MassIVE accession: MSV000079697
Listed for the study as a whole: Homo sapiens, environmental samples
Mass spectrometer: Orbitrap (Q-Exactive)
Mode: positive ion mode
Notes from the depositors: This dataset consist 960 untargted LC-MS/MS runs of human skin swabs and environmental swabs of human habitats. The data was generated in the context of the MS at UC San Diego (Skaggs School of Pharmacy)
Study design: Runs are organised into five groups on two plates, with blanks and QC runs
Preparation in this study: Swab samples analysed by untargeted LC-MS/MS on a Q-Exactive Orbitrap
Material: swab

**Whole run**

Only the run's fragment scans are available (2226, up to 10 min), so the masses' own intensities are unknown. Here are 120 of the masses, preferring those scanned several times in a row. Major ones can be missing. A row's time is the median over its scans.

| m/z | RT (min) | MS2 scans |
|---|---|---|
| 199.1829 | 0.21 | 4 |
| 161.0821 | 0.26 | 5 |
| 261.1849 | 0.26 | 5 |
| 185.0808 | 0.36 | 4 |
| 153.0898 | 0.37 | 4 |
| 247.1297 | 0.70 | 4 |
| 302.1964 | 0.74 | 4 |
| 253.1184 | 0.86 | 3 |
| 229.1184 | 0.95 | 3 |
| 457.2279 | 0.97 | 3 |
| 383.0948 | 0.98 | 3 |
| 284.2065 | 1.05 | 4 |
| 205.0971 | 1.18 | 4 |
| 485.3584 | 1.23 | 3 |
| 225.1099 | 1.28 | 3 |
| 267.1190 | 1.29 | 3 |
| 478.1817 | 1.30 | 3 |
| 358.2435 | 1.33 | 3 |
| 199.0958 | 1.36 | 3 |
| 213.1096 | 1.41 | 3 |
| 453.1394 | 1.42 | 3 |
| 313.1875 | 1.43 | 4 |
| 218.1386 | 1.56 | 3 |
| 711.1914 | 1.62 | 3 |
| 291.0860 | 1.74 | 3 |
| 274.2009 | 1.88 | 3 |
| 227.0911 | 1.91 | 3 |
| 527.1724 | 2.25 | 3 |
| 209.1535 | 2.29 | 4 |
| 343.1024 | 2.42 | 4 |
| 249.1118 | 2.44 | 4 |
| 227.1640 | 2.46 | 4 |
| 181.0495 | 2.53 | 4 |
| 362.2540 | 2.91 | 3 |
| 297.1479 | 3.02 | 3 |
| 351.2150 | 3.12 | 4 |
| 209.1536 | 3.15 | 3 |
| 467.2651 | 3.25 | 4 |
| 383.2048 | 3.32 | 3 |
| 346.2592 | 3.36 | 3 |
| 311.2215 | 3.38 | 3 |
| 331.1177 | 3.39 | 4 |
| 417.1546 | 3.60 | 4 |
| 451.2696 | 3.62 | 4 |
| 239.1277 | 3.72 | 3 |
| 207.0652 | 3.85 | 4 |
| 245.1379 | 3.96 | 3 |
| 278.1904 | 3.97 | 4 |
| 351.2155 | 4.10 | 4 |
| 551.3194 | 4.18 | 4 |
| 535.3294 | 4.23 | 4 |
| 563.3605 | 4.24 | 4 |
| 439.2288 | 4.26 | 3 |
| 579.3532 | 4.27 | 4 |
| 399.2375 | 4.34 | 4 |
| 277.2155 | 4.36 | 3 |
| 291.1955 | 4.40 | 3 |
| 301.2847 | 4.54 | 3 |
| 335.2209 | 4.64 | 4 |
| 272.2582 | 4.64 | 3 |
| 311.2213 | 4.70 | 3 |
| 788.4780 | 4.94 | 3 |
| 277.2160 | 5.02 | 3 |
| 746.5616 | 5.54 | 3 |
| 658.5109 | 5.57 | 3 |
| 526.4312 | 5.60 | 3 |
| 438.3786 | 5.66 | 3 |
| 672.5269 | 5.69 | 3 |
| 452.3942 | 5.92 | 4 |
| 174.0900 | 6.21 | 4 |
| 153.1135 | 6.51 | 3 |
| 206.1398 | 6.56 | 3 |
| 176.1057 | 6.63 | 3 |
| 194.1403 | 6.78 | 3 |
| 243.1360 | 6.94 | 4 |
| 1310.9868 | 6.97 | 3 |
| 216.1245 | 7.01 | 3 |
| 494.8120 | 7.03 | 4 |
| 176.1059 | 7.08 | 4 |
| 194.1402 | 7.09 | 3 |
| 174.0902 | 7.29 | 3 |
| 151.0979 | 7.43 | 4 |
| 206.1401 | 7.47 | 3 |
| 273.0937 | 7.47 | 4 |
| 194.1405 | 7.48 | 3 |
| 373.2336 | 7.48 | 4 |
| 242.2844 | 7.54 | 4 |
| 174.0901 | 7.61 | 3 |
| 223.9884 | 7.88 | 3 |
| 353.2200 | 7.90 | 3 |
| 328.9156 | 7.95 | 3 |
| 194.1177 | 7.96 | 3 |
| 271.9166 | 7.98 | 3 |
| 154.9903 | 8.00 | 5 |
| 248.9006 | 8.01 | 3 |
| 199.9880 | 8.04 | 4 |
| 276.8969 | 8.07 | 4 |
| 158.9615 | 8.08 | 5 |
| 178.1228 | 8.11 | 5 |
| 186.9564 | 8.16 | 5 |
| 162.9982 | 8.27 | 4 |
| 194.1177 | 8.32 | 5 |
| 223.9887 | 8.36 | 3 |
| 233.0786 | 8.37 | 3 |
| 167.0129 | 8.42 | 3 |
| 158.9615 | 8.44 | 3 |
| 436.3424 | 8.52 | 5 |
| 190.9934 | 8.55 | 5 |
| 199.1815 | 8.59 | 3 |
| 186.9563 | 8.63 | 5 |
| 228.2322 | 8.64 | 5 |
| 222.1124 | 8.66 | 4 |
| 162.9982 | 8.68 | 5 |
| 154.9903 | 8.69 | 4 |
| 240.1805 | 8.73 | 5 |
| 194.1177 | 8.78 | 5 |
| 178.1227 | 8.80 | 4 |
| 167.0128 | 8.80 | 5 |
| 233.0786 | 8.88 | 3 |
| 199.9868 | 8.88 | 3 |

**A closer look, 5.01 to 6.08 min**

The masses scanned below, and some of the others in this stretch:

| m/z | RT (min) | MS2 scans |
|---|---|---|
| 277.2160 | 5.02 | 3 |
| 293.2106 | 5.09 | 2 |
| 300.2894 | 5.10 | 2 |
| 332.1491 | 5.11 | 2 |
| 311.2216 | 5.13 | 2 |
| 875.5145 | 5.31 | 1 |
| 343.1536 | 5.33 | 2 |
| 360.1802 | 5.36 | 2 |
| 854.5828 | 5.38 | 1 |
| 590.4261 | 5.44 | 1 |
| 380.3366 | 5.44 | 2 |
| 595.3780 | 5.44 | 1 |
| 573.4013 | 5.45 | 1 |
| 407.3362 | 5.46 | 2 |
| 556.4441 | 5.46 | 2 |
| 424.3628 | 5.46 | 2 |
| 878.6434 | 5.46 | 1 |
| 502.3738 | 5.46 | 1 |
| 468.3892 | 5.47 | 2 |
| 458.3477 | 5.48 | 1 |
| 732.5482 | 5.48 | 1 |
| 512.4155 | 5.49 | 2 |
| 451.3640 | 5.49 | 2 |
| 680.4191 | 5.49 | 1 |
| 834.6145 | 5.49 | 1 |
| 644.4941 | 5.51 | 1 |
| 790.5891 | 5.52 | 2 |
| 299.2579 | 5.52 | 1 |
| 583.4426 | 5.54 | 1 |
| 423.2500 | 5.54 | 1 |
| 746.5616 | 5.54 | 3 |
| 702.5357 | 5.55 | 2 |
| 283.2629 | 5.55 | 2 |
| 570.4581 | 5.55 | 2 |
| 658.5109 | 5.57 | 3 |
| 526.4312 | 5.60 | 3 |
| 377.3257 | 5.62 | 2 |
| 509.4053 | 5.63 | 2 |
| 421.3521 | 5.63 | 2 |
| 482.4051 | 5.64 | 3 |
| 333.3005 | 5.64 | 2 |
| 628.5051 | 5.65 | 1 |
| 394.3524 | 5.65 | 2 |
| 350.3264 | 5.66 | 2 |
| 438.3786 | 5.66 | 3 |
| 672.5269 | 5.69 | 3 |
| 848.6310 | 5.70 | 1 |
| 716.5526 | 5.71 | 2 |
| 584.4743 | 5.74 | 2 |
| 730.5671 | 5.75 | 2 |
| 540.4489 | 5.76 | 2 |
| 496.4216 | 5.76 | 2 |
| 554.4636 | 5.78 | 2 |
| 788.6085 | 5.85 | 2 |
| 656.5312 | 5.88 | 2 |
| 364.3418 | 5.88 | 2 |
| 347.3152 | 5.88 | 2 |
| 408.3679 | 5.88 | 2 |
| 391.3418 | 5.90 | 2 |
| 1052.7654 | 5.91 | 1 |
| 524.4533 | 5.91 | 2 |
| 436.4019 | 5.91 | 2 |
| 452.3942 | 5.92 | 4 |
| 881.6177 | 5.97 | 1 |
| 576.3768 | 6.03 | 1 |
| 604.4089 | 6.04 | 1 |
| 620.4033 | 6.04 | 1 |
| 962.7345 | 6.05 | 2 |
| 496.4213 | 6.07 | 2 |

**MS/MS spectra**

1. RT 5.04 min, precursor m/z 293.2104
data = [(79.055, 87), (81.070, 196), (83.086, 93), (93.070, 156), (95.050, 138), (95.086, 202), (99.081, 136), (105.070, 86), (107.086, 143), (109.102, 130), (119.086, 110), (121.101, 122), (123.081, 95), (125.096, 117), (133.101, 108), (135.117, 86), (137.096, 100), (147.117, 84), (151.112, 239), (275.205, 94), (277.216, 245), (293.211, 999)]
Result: The ion is C18H29O3+. Class: Fatty Acyls.
Assigned peaks:
- m/z 79.055 C6H7+
- m/z 81.070 C6H9+
- m/z 83.086 C6H11+
- m/z 93.070 C7H9+
- m/z 95.050 C6H7O+
- m/z 95.086 C7H11+
- m/z 99.081 C6H11O+
- m/z 105.070 C8H9+
- m/z 107.086 C8H11+
- m/z 109.102 C8H13+
- m/z 119.086 C9H11+
- m/z 121.101 C9H13+
- m/z 125.096 C8H13O+
- m/z 133.101 C10H13+
- m/z 135.117 C10H15+
- m/z 137.096 C9H13O+
- m/z 147.117 C11H15+
- m/z 151.112 C10H15O+
- m/z 293.211 C18H29O3+ precursor

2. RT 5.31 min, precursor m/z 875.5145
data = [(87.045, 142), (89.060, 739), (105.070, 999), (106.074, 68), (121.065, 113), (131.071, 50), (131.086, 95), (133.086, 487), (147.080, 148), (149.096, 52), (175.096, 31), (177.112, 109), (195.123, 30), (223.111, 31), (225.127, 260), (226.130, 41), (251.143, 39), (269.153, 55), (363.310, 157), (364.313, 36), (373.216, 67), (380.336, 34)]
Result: Ion formula probably C43H80KO15+. Another ion of the same compound would help confirm this.
Assigned peaks:
- m/z 87.045 C4H7O2+
- m/z 89.060 C4H9O2+
- m/z 105.070 C8H9+
- m/z 121.065 C8H9O+
- m/z 131.071 C6H11O3+
- m/z 131.086 C10H11+
- m/z 133.086 C6H13O3+
- m/z 147.080 C10H11O+
- m/z 149.096 C10H13O+
- m/z 177.112 C8H17O4+
- m/z 225.127 C16H17O+
- m/z 269.153 C18H21O2+
- m/z 363.310 C20H43O5+
- m/z 373.216 C26H29O2+

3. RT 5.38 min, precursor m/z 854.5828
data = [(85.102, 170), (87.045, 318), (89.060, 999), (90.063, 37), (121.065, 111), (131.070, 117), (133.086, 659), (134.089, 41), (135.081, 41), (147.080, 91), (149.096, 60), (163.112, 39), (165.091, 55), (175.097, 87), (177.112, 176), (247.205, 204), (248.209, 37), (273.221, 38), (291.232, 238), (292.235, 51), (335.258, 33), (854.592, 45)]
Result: [M+NH4]+ of C43H80O15; a weak lead is CCCCCCCCCc1ccc(OCCOCCOCCOCCOCCOCCOCCOCCOCCOCCOCCOCCOCCOCCO)cc1 or something close to it. Class: Phenol ethers.
Possible structures for C43H80O15 [M+NH4]+ (probability):
- CCCCCCCCCc1ccc(OCCOCCOCCOCCOCCOCCOCCOCCOCCOCCOCCOCCOCCOCCO)cc1: 0.33
- CCC(C)CCC(CC)c1ccc(OCCOCCOCCOCCOCCOCCOCCOCCOCCOCCOCCOCCOCCOCCO)cc1: 0.06
- CCCCCCC(C)(C)c1ccc(OCCOCCOCCOCCOCCOCCOCCOCCOCCOCCOCCOCCOCCOCCO)cc1: 0.04
- other: 0.57
Assigned peaks:
- m/z 85.102 C6H13+
- m/z 87.045 C4H7O2+
- m/z 89.060 C4H9O2+
- m/z 121.065 C8H9O+
- m/z 131.070 C6H11O3+
- m/z 133.086 C6H13O3+
- m/z 147.080 C10H11O+
- m/z 149.096 C10H13O+
- m/z 165.091 C10H13O2+
- m/z 175.097 C8H15O4+
- m/z 177.112 C8H17O4+
- m/z 247.205 C17H27O+
- m/z 291.232 C19H31O2+
- m/z 854.592 C43H84NO15+ precursor

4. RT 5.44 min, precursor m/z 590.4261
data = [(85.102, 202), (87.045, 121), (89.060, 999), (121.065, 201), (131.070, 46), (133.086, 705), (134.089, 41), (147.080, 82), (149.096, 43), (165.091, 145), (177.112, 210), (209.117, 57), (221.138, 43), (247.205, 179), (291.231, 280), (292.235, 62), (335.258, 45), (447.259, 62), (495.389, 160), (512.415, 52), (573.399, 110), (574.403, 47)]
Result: [M+NH4]+ of C31H56O9; a weak lead is CCCCCCCCCc1ccc(OCCOCCOCCOCCOCCOCCOCCOCCO)cc1 or something close to it. Class: Phenol ethers.
Possible structures for C31H56O9 [M+NH4]+ (probability):
- CCCCCCCCCc1ccc(OCCOCCOCCOCCOCCOCCOCCOCCO)cc1: 0.30
- CCCCCCC(C)(C)c1ccc(OCCOCCOCCOCCOCCOCCOCCOCCO)cc1: 0.20
- other: 0.50
Assigned peaks:
- m/z 85.102 C6H13+
- m/z 87.045 C4H7O2+
- m/z 121.065 C8H9O+
- m/z 131.070 C6H11O3+
- m/z 147.080 C10H11O+
- m/z 149.096 C10H13O+
- m/z 165.091 C10H13O2+
- m/z 209.117 C12H17O3+
- m/z 247.205 C17H27O+
- m/z 291.231 C19H31O2+
- m/z 447.259 C22H39O9+
- m/z 495.389 C26H55O8+ (loss of C5H5NO)
- m/z 573.399 C31H57O9+ (loss of NH3)

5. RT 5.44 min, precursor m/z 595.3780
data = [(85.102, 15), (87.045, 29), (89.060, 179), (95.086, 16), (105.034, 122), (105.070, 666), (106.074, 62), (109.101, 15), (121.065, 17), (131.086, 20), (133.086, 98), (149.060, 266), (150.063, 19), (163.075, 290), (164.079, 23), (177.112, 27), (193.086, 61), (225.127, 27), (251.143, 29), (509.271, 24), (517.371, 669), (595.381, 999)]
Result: Ion formula probably C31H56NaO9+. A better scan would help confirm this.
Possible structures for C31H56O9 [M+Na]+ (probability):
- CCCCCCC(C)(C)c1ccc(OCCOCCOCCOCCOCCOCCOCCOCCO)cc1: 0.11
- other: 0.89
Assigned peaks:
- m/z 87.045 C4H7O2+
- m/z 105.034 C7H5O+
- m/z 105.070 C8H9+
- m/z 149.060 C9H9O2+
- m/z 163.075 C10H11O2+
- m/z 193.086 C11H13O3+
- m/z 225.127 C16H17O+
- m/z 251.143 C18H19O+
- m/z 595.381 C31H56NaO9+ precursor

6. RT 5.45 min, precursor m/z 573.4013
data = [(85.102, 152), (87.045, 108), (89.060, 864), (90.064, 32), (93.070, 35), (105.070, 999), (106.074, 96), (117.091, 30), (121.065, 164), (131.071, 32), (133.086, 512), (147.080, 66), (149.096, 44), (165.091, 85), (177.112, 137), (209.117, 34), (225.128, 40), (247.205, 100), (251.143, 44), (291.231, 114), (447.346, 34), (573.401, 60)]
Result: Comes out with scan 4, and the two masses fit one molecule, C31H56O9, as [M+NH4]+ there and [M+H]+ here. The ion is then C31H57O9+.
Assigned peaks:
- m/z 85.102 C6H13+
- m/z 87.045 C4H7O2+
- m/z 105.070 C8H9+
- m/z 121.065 C8H9O+
- m/z 147.080 C10H11O+
- m/z 149.096 C10H13O+
- m/z 165.091 C10H13O2+
- m/z 225.128 C16H17O+
- m/z 247.205 C17H27O+
- m/z 251.143 C18H19O+
- m/z 291.231 C19H31O2+
- m/z 573.401 C31H57O9+ precursor

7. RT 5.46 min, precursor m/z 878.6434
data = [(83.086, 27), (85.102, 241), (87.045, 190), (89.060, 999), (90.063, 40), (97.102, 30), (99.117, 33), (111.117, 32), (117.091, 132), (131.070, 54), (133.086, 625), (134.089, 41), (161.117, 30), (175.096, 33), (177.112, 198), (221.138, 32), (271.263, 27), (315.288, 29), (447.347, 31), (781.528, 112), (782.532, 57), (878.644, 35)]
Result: Ion C43H92NO16+, likely [M+NH4]+ of C43H88O16; structure open.
Possible structures for C43H88O16 [M+NH4]+ (probability):
- CCCCCCCCCCCCCOCCOCCOCCOCCOCCOCCOCCOCCOCCOCCOCCOCCOCCOCCOCCO: 0.36
- CC(C)CCCCCCCCCCOCCOCCOCCOCCOCCOCCOCCOCCOCCOCCOCCOCCOCCOCCOCCO: 0.07
- other: 0.57
Assigned peaks:
- m/z 85.102 C6H13+
- m/z 87.045 C4H7O2+
- m/z 89.060 C4H9O2+
- m/z 117.091 C6H13O2+
- m/z 131.070 C6H11O3+
- m/z 133.086 C6H13O3+
- m/z 177.112 C8H17O4+
- m/z 878.644 C43H92NO16+ precursor

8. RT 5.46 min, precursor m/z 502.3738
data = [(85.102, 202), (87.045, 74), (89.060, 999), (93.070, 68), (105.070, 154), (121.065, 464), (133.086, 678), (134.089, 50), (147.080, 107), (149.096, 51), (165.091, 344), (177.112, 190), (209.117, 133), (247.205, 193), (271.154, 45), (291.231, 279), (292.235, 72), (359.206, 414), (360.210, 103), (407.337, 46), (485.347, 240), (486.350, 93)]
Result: Ion C27H52NO7+, likely [M+NH4]+ of C27H48O7; structure open. Class: Benzene and substituted derivatives.
Possible structures for C27H48O7 [M+NH4]+ (probability):
- CCCCCCC(C)(C)c1ccc(OCCOCCOCCOCCOCCOCCO)cc1: 0.21
- CCCCCCCCCc1ccc(OCCOCCOCCOCCOCCOCCO)cc1: 0.14
- other: 0.65
Assigned peaks:
- m/z 85.102 C6H13+
- m/z 87.045 C4H7O2+
- m/z 93.070 C7H9+
- m/z 105.070 C8H9+
- m/z 121.065 C8H9O+
- m/z 147.080 C10H11O+
- m/z 149.096 C10H13O+
- m/z 165.091 C10H13O2+
- m/z 209.117 C12H17O3+
- m/z 247.205 C17H27O+
- m/z 271.154 C14H23O5+
- m/z 359.206 C18H31O7+
- m/z 407.337 C22H47O6+ (loss of C5H5NO)
- m/z 485.347 C27H49O7+ (loss of NH3)

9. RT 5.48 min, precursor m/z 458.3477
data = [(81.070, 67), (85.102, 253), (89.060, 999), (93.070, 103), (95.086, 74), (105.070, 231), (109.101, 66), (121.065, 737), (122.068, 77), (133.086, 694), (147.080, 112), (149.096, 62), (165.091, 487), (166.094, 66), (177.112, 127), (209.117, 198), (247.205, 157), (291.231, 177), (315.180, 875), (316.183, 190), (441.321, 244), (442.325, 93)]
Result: Ion C25H48NO6+, likely [M+NH4]+ of C25H44O6; structure open. Class: Benzene and substituted derivatives.
Possible structures for C25H44O6 [M+NH4]+ (probability):
- CCCCCCC(C)(C)c1ccc(OCCOCCOCCOCCOCCO)cc1: 0.28
- CCCCCCCCCc1ccc(OCCOCCOCCOCCOCCO)cc1: 0.14
- other: 0.58
Assigned peaks:
- m/z 81.070 C6H9+
- m/z 85.102 C6H13+
- m/z 93.070 C7H9+
- m/z 95.086 C7H11+
- m/z 105.070 C8H9+
- m/z 109.101 C8H13+
- m/z 121.065 C8H9O+
- m/z 147.080 C10H11O+
- m/z 149.096 C10H13O+
- m/z 165.091 C10H13O2+
- m/z 209.117 C12H17O3+
- m/z 247.205 C17H27O+
- m/z 315.180 C16H27O6+
- m/z 441.321 C25H45O6+ (loss of NH3)

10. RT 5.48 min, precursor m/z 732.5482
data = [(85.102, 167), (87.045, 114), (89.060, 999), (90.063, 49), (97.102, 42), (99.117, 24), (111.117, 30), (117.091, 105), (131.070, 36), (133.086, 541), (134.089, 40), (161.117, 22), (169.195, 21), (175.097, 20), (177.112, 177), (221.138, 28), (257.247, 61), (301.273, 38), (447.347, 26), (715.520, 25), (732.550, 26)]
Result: [M+NH4]+ of C36H74O13; a weak lead is CCCCCCCCCCCCOCCOCCOCCOCCOCCOCCOCCOCCOCCOCCOCCOCCO or something close to it. Class: Organooxygen compounds.
Assigned peaks:
- m/z 85.102 C6H13+
- m/z 87.045 C4H7O2+
- m/z 89.060 C4H9O2+
- m/z 97.102 C7H13+
- m/z 117.091 C6H13O2+
- m/z 133.086 C6H13O3+
- m/z 177.112 C8H17O4+
- m/z 257.247 C16H33O2+
- m/z 732.550 C36H78NO13+ precursor

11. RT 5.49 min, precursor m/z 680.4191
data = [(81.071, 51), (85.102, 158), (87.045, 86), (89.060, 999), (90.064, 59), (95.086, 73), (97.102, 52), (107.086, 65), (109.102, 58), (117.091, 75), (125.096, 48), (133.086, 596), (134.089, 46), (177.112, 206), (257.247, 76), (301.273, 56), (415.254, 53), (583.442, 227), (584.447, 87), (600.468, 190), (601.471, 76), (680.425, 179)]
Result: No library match. Formula: undetermined. Fragments with one fitting formula: 133.086 C6H13O3+, 117.091 C6H13O2+, 109.102 C8H13+, 107.086 C8H11+, 97.102 C7H13+, 95.086 C7H11+, 89.060 C4H9O2+, 87.045 C4H7O2+, 85.102 C6H13+, 81.071 C6H9+.

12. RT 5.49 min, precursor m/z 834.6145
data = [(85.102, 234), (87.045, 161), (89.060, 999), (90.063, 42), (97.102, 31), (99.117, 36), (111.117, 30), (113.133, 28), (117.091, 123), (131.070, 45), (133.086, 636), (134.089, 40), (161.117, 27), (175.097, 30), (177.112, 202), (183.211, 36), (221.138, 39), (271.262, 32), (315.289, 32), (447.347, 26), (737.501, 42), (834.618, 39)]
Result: [M+NH4]+ of C41H84O15; a weak lead is CCCCCCCCCCCCCOCCOCCOCCOCCOCCOCCOCCOCCOCCOCCOCCOCCOCCOCCO or something close to it. Class: Organooxygen compounds.
Possible structures for C41H84O15 [M+NH4]+ (probability):
- CCCCCCCCCCCCCOCCOCCOCCOCCOCCOCCOCCOCCOCCOCCOCCOCCOCCOCCO: 0.37
- CC(C)CCCCCCCCCCOCCOCCOCCOCCOCCOCCOCCOCCOCCOCCOCCOCCOCCOCCO: 0.05
- other: 0.58
Assigned peaks:
- m/z 85.102 C6H13+
- m/z 87.045 C4H7O2+
- m/z 89.060 C4H9O2+
- m/z 117.091 C6H13O2+
- m/z 131.070 C6H11O3+
- m/z 133.086 C6H13O3+
- m/z 177.112 C8H17O4+
- m/z 834.618 C41H88NO15+ precursor

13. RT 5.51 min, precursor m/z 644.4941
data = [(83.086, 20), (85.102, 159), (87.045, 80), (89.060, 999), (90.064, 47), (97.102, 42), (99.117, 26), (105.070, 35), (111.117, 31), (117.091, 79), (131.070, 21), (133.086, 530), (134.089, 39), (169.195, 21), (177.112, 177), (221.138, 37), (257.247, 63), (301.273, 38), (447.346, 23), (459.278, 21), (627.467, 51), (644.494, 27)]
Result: [M+NH4]+ of C32H66O11; a weak lead is CCCCCCCCCCCCOCCOCCOCCOCCOCCOCCOCCOCCOCCOCCO or something close to it. Class: Organooxygen compounds.
Assigned peaks:
- m/z 85.102 C6H13+
- m/z 87.045 C4H7O2+
- m/z 89.060 C4H9O2+
- m/z 97.102 C7H13+
- m/z 117.091 C6H13O2+
- m/z 133.086 C6H13O3+
- m/z 177.112 C8H17O4+
- m/z 257.247 C16H33O2+
- m/z 627.467 C32H67O11+ (loss of NH3)
- m/z 644.494 C32H70NO11+ precursor

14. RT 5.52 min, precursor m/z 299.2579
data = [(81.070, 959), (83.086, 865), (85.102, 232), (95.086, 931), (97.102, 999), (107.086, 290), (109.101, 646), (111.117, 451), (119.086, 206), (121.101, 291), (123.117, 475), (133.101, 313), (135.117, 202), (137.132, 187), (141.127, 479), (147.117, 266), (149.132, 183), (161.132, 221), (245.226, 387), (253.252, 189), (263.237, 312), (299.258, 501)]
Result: Ion C18H35O3+, likely [M+H]+ of C18H34O3; structure open.
Possible structures for C18H34O3 [M+H]+ (probability):
- FA 18:1+1O, CCCCCCCCC1OC1CCCCCCCC(=O)O: 0.31
- 10-Oxooctadecanoic acid, CCCCCCCCC(=O)CCCCCCCCC(=O)O: 0.05
- 12-Oxooctadecanoic acid, CCCCCCC(=O)CCCCCCCCCCC(=O)O: 0.04
- other: 0.60
Assigned peaks:
- m/z 81.070 C6H9+
- m/z 83.086 C6H11+
- m/z 85.102 C6H13+
- m/z 95.086 C7H11+
- m/z 97.102 C7H13+
- m/z 107.086 C8H11+
- m/z 109.101 C8H13+
- m/z 111.117 C8H15+
- m/z 119.086 C9H11+
- m/z 121.101 C9H13+
- m/z 123.117 C9H15+
- m/z 133.101 C10H13+
- m/z 135.117 C10H15+
- m/z 137.132 C10H17+
- m/z 141.127 C9H17O+
- m/z 147.117 C11H15+
- m/z 149.132 C11H17+
- m/z 161.132 C12H17+
- m/z 245.226 C18H29+ (loss of 3 H2O)
- m/z 253.252 C17H33O+ (loss of CH2O2)
- m/z 263.237 C18H31O+ (loss of 2 H2O)
- m/z 299.258 C18H35O3+ precursor

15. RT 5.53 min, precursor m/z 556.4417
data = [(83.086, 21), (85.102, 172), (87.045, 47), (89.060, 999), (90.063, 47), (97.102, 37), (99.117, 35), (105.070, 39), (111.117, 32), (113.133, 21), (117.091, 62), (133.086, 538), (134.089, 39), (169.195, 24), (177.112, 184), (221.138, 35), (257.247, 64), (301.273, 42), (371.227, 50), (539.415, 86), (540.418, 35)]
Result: [M+NH4]+ of C28H58O9; a weak lead is Octaethylene glycol monododecyl ether, CCCCCCCCCCCCOCCOCCOCCOCCOCCOCCOCCOCCO or something close to it. Class: Organooxygen compounds.
Assigned peaks:
- m/z 85.102 C6H13+
- m/z 87.045 C4H7O2+
- m/z 89.060 C4H9O2+
- m/z 117.091 C6H13O2+
- m/z 133.086 C6H13O3+
- m/z 177.112 C8H17O4+
- m/z 257.247 C16H33O2+
- m/z 301.273 C18H37O3+
- m/z 371.227 C16H35O9+
- m/z 539.415 C28H59O9+ (loss of NH3)

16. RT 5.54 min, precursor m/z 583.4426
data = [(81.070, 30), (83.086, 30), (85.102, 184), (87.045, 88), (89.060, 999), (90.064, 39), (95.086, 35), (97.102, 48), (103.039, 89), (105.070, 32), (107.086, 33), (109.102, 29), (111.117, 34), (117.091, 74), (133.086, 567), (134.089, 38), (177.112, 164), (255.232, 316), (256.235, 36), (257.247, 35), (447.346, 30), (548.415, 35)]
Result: Likely Polidocanol, CCCCCCCCCCCCOCCOCCOCCOCCOCCOCCOCCOCCOCCO or a close isomer (C30H62O10, [M+H]+). Class: Organooxygen compounds.
Assigned peaks:
- m/z 85.102 C6H13+
- m/z 87.045 C4H7O2+
- m/z 89.060 C4H9O2+
- m/z 97.102 C7H13+
- m/z 103.039 C4H7O3+
- m/z 117.091 C6H13O2+
- m/z 133.086 C6H13O3+
- m/z 177.112 C8H17O4+
- m/z 255.232 C16H31O2+

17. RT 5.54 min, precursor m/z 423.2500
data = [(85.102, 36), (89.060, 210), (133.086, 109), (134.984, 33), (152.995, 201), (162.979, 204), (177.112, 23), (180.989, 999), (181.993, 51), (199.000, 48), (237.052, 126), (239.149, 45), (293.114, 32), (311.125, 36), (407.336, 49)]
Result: Tentatively dibutyl 2-dibutoxyphosphorylbutanedioate, CCCCOC(=O)CC(C(=O)OCCCC)P(=O)(OCCCC)OCCCC (C20H39O7P, [M+H]+).
Possible structures for C20H39O7P [M+H]+ (probability):
- dibutyl 2-dibutoxyphosphorylbutanedioate, CCCCOC(=O)CC(C(=O)OCCCC)P(=O)(OCCCC)OCCCC: 0.54
- other: 0.46
Assigned peaks:
- m/z 89.060 C4H9O2+
- m/z 133.086 C6H13O3+
- m/z 152.995 C3H6O5P+
- m/z 162.979 C4H4O5P+
- m/z 180.989 C4H6O6P+
- m/z 199.000 C4H8O7P+
- m/z 237.052 C8H14O6P+

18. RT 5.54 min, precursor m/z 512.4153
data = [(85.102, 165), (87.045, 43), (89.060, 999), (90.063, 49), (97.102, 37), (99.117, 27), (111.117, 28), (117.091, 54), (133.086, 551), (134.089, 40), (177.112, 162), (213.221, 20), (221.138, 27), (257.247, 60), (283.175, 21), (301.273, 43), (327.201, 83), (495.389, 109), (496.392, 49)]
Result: Likely Dodecylheptaglycol, CCCCCCCCCCCCOCCOCCOCCOCCOCCOCCOCCO or a close isomer (C26H54O8, [M+NH4]+). Class: Organooxygen compounds.
Assigned peaks:
- m/z 85.102 C6H13+
- m/z 87.045 C4H7O2+
- m/z 89.060 C4H9O2+
- m/z 117.091 C6H13O2+
- m/z 133.086 C6H13O3+
- m/z 177.112 C8H17O4+
- m/z 257.247 C16H33O2+
- m/z 327.201 C14H31O8+
- m/z 495.389 C26H55O8+ (loss of NH3)

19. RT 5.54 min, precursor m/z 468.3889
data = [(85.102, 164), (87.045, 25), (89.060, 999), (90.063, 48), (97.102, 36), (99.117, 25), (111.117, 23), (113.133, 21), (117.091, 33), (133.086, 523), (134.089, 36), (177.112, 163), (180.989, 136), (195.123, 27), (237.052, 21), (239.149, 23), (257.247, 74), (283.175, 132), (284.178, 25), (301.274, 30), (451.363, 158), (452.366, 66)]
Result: Ion C24H54NO7+, likely [M+NH4]+ of C24H50O7; structure open. Class: Organooxygen compounds.
Possible structures for C24H50O7 [M+NH4]+ (probability):
- Hexaethylene glycol monododecyl ether, CCCCCCCCCCCCOCCOCCOCCOCCOCCOCCO: 0.38
- CCCCCCCCCCC(C)OCCOCCOCCOCCOCCOCCO (in silico): 0.05
- other: 0.57
Assigned peaks:
- m/z 85.102 C6H13+
- m/z 257.247 C16H33O2+
- m/z 283.175 C12H27O7+
- m/z 451.363 C24H51O7+ (loss of NH3)

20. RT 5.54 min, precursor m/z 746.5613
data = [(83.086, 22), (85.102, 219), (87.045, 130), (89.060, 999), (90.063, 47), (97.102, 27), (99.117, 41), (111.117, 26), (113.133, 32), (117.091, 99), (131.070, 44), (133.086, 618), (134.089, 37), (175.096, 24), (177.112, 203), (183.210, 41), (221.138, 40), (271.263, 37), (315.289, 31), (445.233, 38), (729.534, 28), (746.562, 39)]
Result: [M+NH4]+ of C37H76O13; a weak lead is CCCCCCCCCCCCCOCCOCCOCCOCCOCCOCCOCCOCCOCCOCCOCCOCCO or something close to it.
Possible structures for C37H76O13 [M+NH4]+ (probability):
- CCCCCCCCCCCCCOCCOCCOCCOCCOCCOCCOCCOCCOCCOCCOCCOCCO: 0.37
- CC(C)CCCCCCCCCCOCCOCCOCCOCCOCCOCCOCCOCCOCCOCCOCCOCCO: 0.04
- other: 0.59
Assigned peaks:
- m/z 85.102 C6H13+
- m/z 87.045 C4H7O2+
- m/z 89.060 C4H9O2+
- m/z 99.117 C7H15+
- m/z 117.091 C6H13O2+
- m/z 131.070 C6H11O3+
- m/z 133.086 C6H13O3+
- m/z 177.112 C8H17O4+
- m/z 183.210 C13H27+
- m/z 221.138 C10H21O5+
- m/z 746.562 C37H80NO13+ precursor

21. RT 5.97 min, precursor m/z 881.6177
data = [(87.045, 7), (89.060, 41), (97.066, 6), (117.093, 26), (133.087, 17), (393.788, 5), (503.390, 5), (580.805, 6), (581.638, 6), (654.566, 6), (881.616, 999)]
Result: The ion is C44H90NaO15+. Another ion of the same compound would help confirm this.

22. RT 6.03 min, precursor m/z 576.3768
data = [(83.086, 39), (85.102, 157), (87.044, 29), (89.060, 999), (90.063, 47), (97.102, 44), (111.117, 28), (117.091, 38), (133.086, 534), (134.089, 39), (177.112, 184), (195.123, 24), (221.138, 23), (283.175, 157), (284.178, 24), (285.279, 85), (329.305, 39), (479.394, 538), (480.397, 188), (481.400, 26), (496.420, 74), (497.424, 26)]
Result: [M+NH4]+ of C26H54O10S; a weak lead is CCCCCCCCCCCCCCOCCOCCOCCOCCOCCOCCOS(=O)(=O)O or something close to it. Class: Organic sulfuric acids and derivatives.
Assigned peaks:
- m/z 85.102 C6H13+
- m/z 89.060 C4H9O2+
- m/z 97.102 C7H13+
- m/z 133.086 C6H13O3+
- m/z 177.112 C8H17O4+
- m/z 283.175 C12H27O7+
- m/z 285.279 C18H37O2+
- m/z 479.394 C26H55O7+ (loss of H3NO3S)

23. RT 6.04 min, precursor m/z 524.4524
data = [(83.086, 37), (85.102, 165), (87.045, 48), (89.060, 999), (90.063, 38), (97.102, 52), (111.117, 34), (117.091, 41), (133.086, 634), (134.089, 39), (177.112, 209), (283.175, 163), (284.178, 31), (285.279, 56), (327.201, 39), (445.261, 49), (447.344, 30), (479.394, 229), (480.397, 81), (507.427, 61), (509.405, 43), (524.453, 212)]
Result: [M+NH4]+ of C28H58O7; a weak lead is CCCCCCCCCCCCCCCCOCCOCCOCCOCCOCCOCCO or something close to it. Class: Organooxygen compounds.
Assigned peaks:
- m/z 85.102 C6H13+
- m/z 87.045 C4H7O2+
- m/z 97.102 C7H13+
- m/z 117.091 C6H13O2+
- m/z 283.175 C12H27O7+
- m/z 285.279 C18H37O2+
- m/z 479.394 C26H55O7+ (loss of C2H7N)
- m/z 507.427 C28H59O7+ (loss of NH3)
- m/z 524.453 C28H62NO7+ precursor

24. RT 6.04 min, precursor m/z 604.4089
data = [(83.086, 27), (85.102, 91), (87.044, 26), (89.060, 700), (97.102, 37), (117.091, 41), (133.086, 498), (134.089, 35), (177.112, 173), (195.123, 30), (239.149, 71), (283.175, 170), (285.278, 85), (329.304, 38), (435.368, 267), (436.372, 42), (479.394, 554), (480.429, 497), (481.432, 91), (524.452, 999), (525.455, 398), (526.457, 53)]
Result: Ion formula probably C28H62NO10S+. This spectrum alone may not be enough to confirm it.
Possible structures for C28H58O10S [M+NH4]+ (probability):
- CCCCCCCCCCCCCCCCOCCOCCOCCOCCOCCOCCOS(=O)(=O)O: 0.30
- other: 0.70
Assigned peaks:
- m/z 85.102 C6H13+
- m/z 89.060 C4H9O2+
- m/z 117.091 C6H13O2+
- m/z 133.086 C6H13O3+
- m/z 177.112 C8H17O4+
- m/z 239.149 C10H23O6+
- m/z 283.175 C12H27O7+
- m/z 285.278 C18H37O2+
- m/z 435.368 C24H51O6+
- m/z 479.394 C26H55O7+

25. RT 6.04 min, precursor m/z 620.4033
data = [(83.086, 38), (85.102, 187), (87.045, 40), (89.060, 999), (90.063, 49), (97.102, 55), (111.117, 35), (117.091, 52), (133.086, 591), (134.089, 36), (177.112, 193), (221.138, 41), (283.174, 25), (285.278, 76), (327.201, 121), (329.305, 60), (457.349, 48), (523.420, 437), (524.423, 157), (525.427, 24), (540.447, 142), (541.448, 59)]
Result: Likely CCCCCCCCCCCCCCOCCOCCOCCOCCOCCOCCOCCOS(=O)(=O)O or a close isomer (C28H58O11S, [M+NH4]+). Class: Organic sulfuric acids and derivatives.
Assigned peaks:
- m/z 85.102 C6H13+
- m/z 89.060 C4H9O2+
- m/z 97.102 C7H13+
- m/z 117.091 C6H13O2+
- m/z 133.086 C6H13O3+
- m/z 177.112 C8H17O4+
- m/z 221.138 C10H21O5+
- m/z 285.278 C18H37O2+
- m/z 327.201 C14H31O8+
- m/z 329.305 C20H41O3+
- m/z 523.420 C28H59O8+ (loss of H3NO3S)

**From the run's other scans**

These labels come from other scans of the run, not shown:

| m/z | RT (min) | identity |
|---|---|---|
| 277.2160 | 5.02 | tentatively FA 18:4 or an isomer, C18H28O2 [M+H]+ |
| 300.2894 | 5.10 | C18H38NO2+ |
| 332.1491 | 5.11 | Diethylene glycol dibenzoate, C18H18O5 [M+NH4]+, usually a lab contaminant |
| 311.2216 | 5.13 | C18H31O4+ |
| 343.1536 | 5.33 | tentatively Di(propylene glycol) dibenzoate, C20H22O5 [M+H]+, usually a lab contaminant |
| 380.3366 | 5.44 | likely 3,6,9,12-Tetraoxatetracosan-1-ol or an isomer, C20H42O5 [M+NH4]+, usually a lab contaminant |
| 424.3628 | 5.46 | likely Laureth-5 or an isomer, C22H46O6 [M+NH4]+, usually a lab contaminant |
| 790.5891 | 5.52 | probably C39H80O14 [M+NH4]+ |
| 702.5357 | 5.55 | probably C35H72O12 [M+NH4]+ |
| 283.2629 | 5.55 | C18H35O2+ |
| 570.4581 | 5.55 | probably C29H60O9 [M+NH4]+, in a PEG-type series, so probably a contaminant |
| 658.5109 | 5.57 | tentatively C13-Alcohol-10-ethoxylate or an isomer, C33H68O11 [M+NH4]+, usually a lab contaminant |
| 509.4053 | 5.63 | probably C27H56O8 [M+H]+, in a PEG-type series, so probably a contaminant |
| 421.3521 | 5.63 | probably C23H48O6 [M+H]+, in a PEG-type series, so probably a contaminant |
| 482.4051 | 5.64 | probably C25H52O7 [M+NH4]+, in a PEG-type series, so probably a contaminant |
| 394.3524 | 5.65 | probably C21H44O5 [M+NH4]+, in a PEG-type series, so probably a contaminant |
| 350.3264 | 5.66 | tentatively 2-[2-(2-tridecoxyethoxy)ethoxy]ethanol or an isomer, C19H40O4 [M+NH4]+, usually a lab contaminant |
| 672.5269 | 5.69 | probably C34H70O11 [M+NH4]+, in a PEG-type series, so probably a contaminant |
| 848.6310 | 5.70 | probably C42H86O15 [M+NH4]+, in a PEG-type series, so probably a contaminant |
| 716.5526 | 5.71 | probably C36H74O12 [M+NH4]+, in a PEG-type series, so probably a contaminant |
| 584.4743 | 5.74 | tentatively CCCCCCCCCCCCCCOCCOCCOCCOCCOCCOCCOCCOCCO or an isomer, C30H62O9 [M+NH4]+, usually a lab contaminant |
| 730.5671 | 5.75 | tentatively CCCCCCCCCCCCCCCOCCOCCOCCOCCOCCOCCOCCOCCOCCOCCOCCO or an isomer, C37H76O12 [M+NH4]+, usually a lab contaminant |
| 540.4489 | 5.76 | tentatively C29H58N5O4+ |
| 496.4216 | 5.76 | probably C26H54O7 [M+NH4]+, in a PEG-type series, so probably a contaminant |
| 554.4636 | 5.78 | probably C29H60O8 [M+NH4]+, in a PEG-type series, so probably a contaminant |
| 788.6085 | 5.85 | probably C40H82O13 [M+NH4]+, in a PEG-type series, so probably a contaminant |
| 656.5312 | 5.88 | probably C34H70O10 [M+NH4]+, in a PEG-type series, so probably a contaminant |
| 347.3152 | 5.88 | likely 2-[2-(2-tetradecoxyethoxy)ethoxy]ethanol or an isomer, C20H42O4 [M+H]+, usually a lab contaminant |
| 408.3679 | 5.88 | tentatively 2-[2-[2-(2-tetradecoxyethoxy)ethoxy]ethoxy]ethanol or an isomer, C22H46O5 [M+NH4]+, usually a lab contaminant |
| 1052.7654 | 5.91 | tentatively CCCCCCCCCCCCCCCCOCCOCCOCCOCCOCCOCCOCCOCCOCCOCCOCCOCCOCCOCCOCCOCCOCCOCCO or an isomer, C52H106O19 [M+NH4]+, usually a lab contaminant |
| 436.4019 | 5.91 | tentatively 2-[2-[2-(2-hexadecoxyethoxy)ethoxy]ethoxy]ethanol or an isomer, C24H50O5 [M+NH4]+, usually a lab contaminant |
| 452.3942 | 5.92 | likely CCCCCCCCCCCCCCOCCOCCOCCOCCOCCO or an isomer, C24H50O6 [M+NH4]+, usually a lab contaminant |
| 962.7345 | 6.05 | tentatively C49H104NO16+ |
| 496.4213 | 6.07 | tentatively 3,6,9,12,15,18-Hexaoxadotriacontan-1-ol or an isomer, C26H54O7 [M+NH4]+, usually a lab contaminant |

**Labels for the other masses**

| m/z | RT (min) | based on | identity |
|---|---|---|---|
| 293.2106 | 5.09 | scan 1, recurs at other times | C18H29O3+ (perhaps background, or a peak's tail) |
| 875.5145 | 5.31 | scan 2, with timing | probably [M+K]+ of the molecule that gives 854.5828 (C43H80O15), usually a lab contaminant |
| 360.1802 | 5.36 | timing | probably [M+NH4]+ of the molecule that gives 343.1536 (tentatively Di(propylene glycol) dibenzoate), usually a lab contaminant |
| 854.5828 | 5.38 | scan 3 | tentatively CCCCCCCCCc1ccc(OCCOCCOCCOCCOCCOCCOCCOCCOCCOCCOCCOCCOCCOCCO)cc1 or an isomer, C43H80O15 [M+NH4]+, usually a lab contaminant |
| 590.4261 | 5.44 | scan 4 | tentatively CCCCCCCCCc1ccc(OCCOCCOCCOCCOCCOCCOCCOCCO)cc1 or an isomer, C31H56O9 [M+NH4]+, usually a lab contaminant |
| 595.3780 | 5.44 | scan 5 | tentatively C31H56NaO9+ |
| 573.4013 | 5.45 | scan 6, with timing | probably [M+H]+ of the molecule that gives 590.4261 (tentatively CCCCCCCCCc1ccc(OCCOCCOCCOCCOCCOCCOCCOCCO)cc1 or an isomer), usually a lab contaminant |
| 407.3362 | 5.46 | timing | probably [M+H]+ of the molecule that gives 424.3628 (likely Laureth-5 or an isomer), usually a lab contaminant |
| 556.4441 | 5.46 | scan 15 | tentatively Octaethylene glycol monododecyl ether or an isomer, C28H58O9 [M+NH4]+, usually a lab contaminant |
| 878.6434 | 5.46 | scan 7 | probably C43H88O16 [M+NH4]+ |
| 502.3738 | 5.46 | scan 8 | probably C27H48O7 [M+NH4]+, in a PEG-type series, so probably a contaminant |
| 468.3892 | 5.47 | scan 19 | probably C24H50O7 [M+NH4]+, in a PEG-type series, so probably a contaminant |
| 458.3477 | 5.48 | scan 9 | probably C25H44O6 [M+NH4]+, in a PEG-type series, so probably a contaminant |
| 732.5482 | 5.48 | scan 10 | tentatively CCCCCCCCCCCCOCCOCCOCCOCCOCCOCCOCCOCCOCCOCCOCCOCCO or an isomer, C36H74O13 [M+NH4]+, usually a lab contaminant |
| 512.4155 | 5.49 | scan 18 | likely Dodecylheptaglycol or an isomer, C26H54O8 [M+NH4]+, usually a lab contaminant |
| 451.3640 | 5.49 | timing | probably [M+H]+ of the molecule that gives 468.3892 (C24H50O7), in a PEG-type series, so probably a contaminant |
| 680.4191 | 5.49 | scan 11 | unlabelled |
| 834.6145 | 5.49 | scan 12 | tentatively CCCCCCCCCCCCCOCCOCCOCCOCCOCCOCCOCCOCCOCCOCCOCCOCCOCCOCCO or an isomer, C41H84O15 [M+NH4]+, usually a lab contaminant |
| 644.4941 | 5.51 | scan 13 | tentatively CCCCCCCCCCCCOCCOCCOCCOCCOCCOCCOCCOCCOCCOCCO or an isomer, C32H66O11 [M+NH4]+, usually a lab contaminant |
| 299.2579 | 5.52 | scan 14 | probably C18H34O3 [M+H]+ |
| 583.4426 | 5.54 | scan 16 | likely Polidocanol or an isomer, C30H62O10 [M+H]+, usually a lab contaminant |
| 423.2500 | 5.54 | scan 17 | tentatively dibutyl 2-dibutoxyphosphorylbutanedioate, C20H39O7P [M+H]+, usually a lab contaminant |
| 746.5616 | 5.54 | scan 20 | tentatively CCCCCCCCCCCCCOCCOCCOCCOCCOCCOCCOCCOCCOCCOCCOCCOCCO or an isomer, C37H76O13 [M+NH4]+, usually a lab contaminant |
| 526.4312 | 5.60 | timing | probably [M+NH4]+ of the molecule that gives 509.4053 (C27H56O8), in a PEG-type series, so probably a contaminant |
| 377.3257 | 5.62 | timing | probably [M+H]+ of the molecule that gives 394.3524 (C21H44O5), in a PEG-type series, so probably a contaminant |
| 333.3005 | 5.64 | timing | probably [M+H]+ of the molecule that gives 350.3264 (tentatively 2-[2-(2-tridecoxyethoxy)ethoxy]ethanol or an isomer), usually a lab contaminant |
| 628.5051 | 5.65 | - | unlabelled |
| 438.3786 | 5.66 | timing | probably [M+NH4]+ of the molecule that gives 421.3521 (C23H48O6), in a PEG-type series, so probably a contaminant |
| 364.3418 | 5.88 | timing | probably [M+NH4]+ of the molecule that gives 347.3152 (likely 2-[2-(2-tetradecoxyethoxy)ethoxy]ethanol or an isomer), usually a lab contaminant |
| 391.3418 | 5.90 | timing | probably [M+H]+ of the molecule that gives 408.3679 (C22H46O5), usually a lab contaminant |
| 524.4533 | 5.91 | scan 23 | tentatively CCCCCCCCCCCCCCCCOCCOCCOCCOCCOCCOCCO or an isomer, C28H58O7 [M+NH4]+, usually a lab contaminant |
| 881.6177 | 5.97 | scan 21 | probably C44H90NaO15+ |
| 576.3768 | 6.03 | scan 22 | tentatively CCCCCCCCCCCCCCOCCOCCOCCOCCOCCOCCOS(=O)(=O)O or an isomer, C26H54O10S [M+NH4]+, usually a lab contaminant |
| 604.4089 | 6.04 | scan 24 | tentatively C28H62NO10S+ |
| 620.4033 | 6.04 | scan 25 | likely CCCCCCCCCCCCCCOCCOCCOCCOCCOCCOCCOCCOS(=O)(=O)O or an isomer, C28H58O11S [M+NH4]+, usually a lab contaminant |

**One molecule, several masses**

- At 5.33 min, 2 masses probably come from one molecule, tentatively Di(propylene glycol) dibenzoate (C20H22O5), usually a lab contaminant: 343.1536 [M+H]+ and 360.1802 [M+NH4]+.
- At 5.38 min, 2 masses probably come from one molecule, tentatively CCCCCCCCCc1ccc(OCCOCCOCCOCCOCCOCCOCCOCCOCCOCCOCCOCCOCCOCCO)cc1 or an isomer (C43H80O15), usually a lab contaminant: 854.5828 [M+NH4]+ and 875.5145 [M+K]+.
- At 5.44 min, 2 masses probably come from one molecule, tentatively CCCCCCCCCc1ccc(OCCOCCOCCOCCOCCOCCOCCOCCO)cc1 or an isomer (C31H56O9), usually a lab contaminant: 590.4261 [M+NH4]+ and 573.4013 [M+H]+.
- At 5.46 min, 2 masses probably come from one molecule, likely Laureth-5 or an isomer (C22H46O6), usually a lab contaminant: 424.3628 [M+NH4]+ and 407.3362 [M+H]+.
- At 5.47 min, 2 masses probably come from one molecule, C24H50O7, in a PEG-type series, so probably a contaminant: 468.3892 [M+NH4]+ and 451.3640 [M+H]+.
- At 5.63 min, 2 masses probably come from one molecule, C27H56O8, in a PEG-type series, so probably a contaminant: 509.4053 [M+H]+ and 526.4312 [M+NH4]+.
- At 5.63 min, 2 masses probably come from one molecule, C23H48O6, in a PEG-type series, so probably a contaminant: 421.3521 [M+H]+ and 438.3786 [M+NH4]+.
- At 5.65 min, 2 masses probably come from one molecule, C21H44O5, in a PEG-type series, so probably a contaminant: 394.3524 [M+NH4]+ and 377.3257 [M+H]+.
- At 5.66 min, 2 masses probably come from one molecule, tentatively 2-[2-(2-tridecoxyethoxy)ethoxy]ethanol or an isomer (C19H40O4), usually a lab contaminant: 350.3264 [M+NH4]+ and 333.3005 [M+H]+.
- At 5.88 min, 2 masses probably come from one molecule, likely 2-[2-(2-tetradecoxyethoxy)ethoxy]ethanol or an isomer (C20H42O4), usually a lab contaminant: 347.3152 [M+H]+ and 364.3418 [M+NH4]+.
- At 5.88 min, 2 masses probably come from one molecule, tentatively 2-[2-[2-(2-tetradecoxyethoxy)ethoxy]ethoxy]ethanol or an isomer (C22H46O5), usually a lab contaminant: 408.3679 [M+NH4]+ and 391.3418 [M+H]+.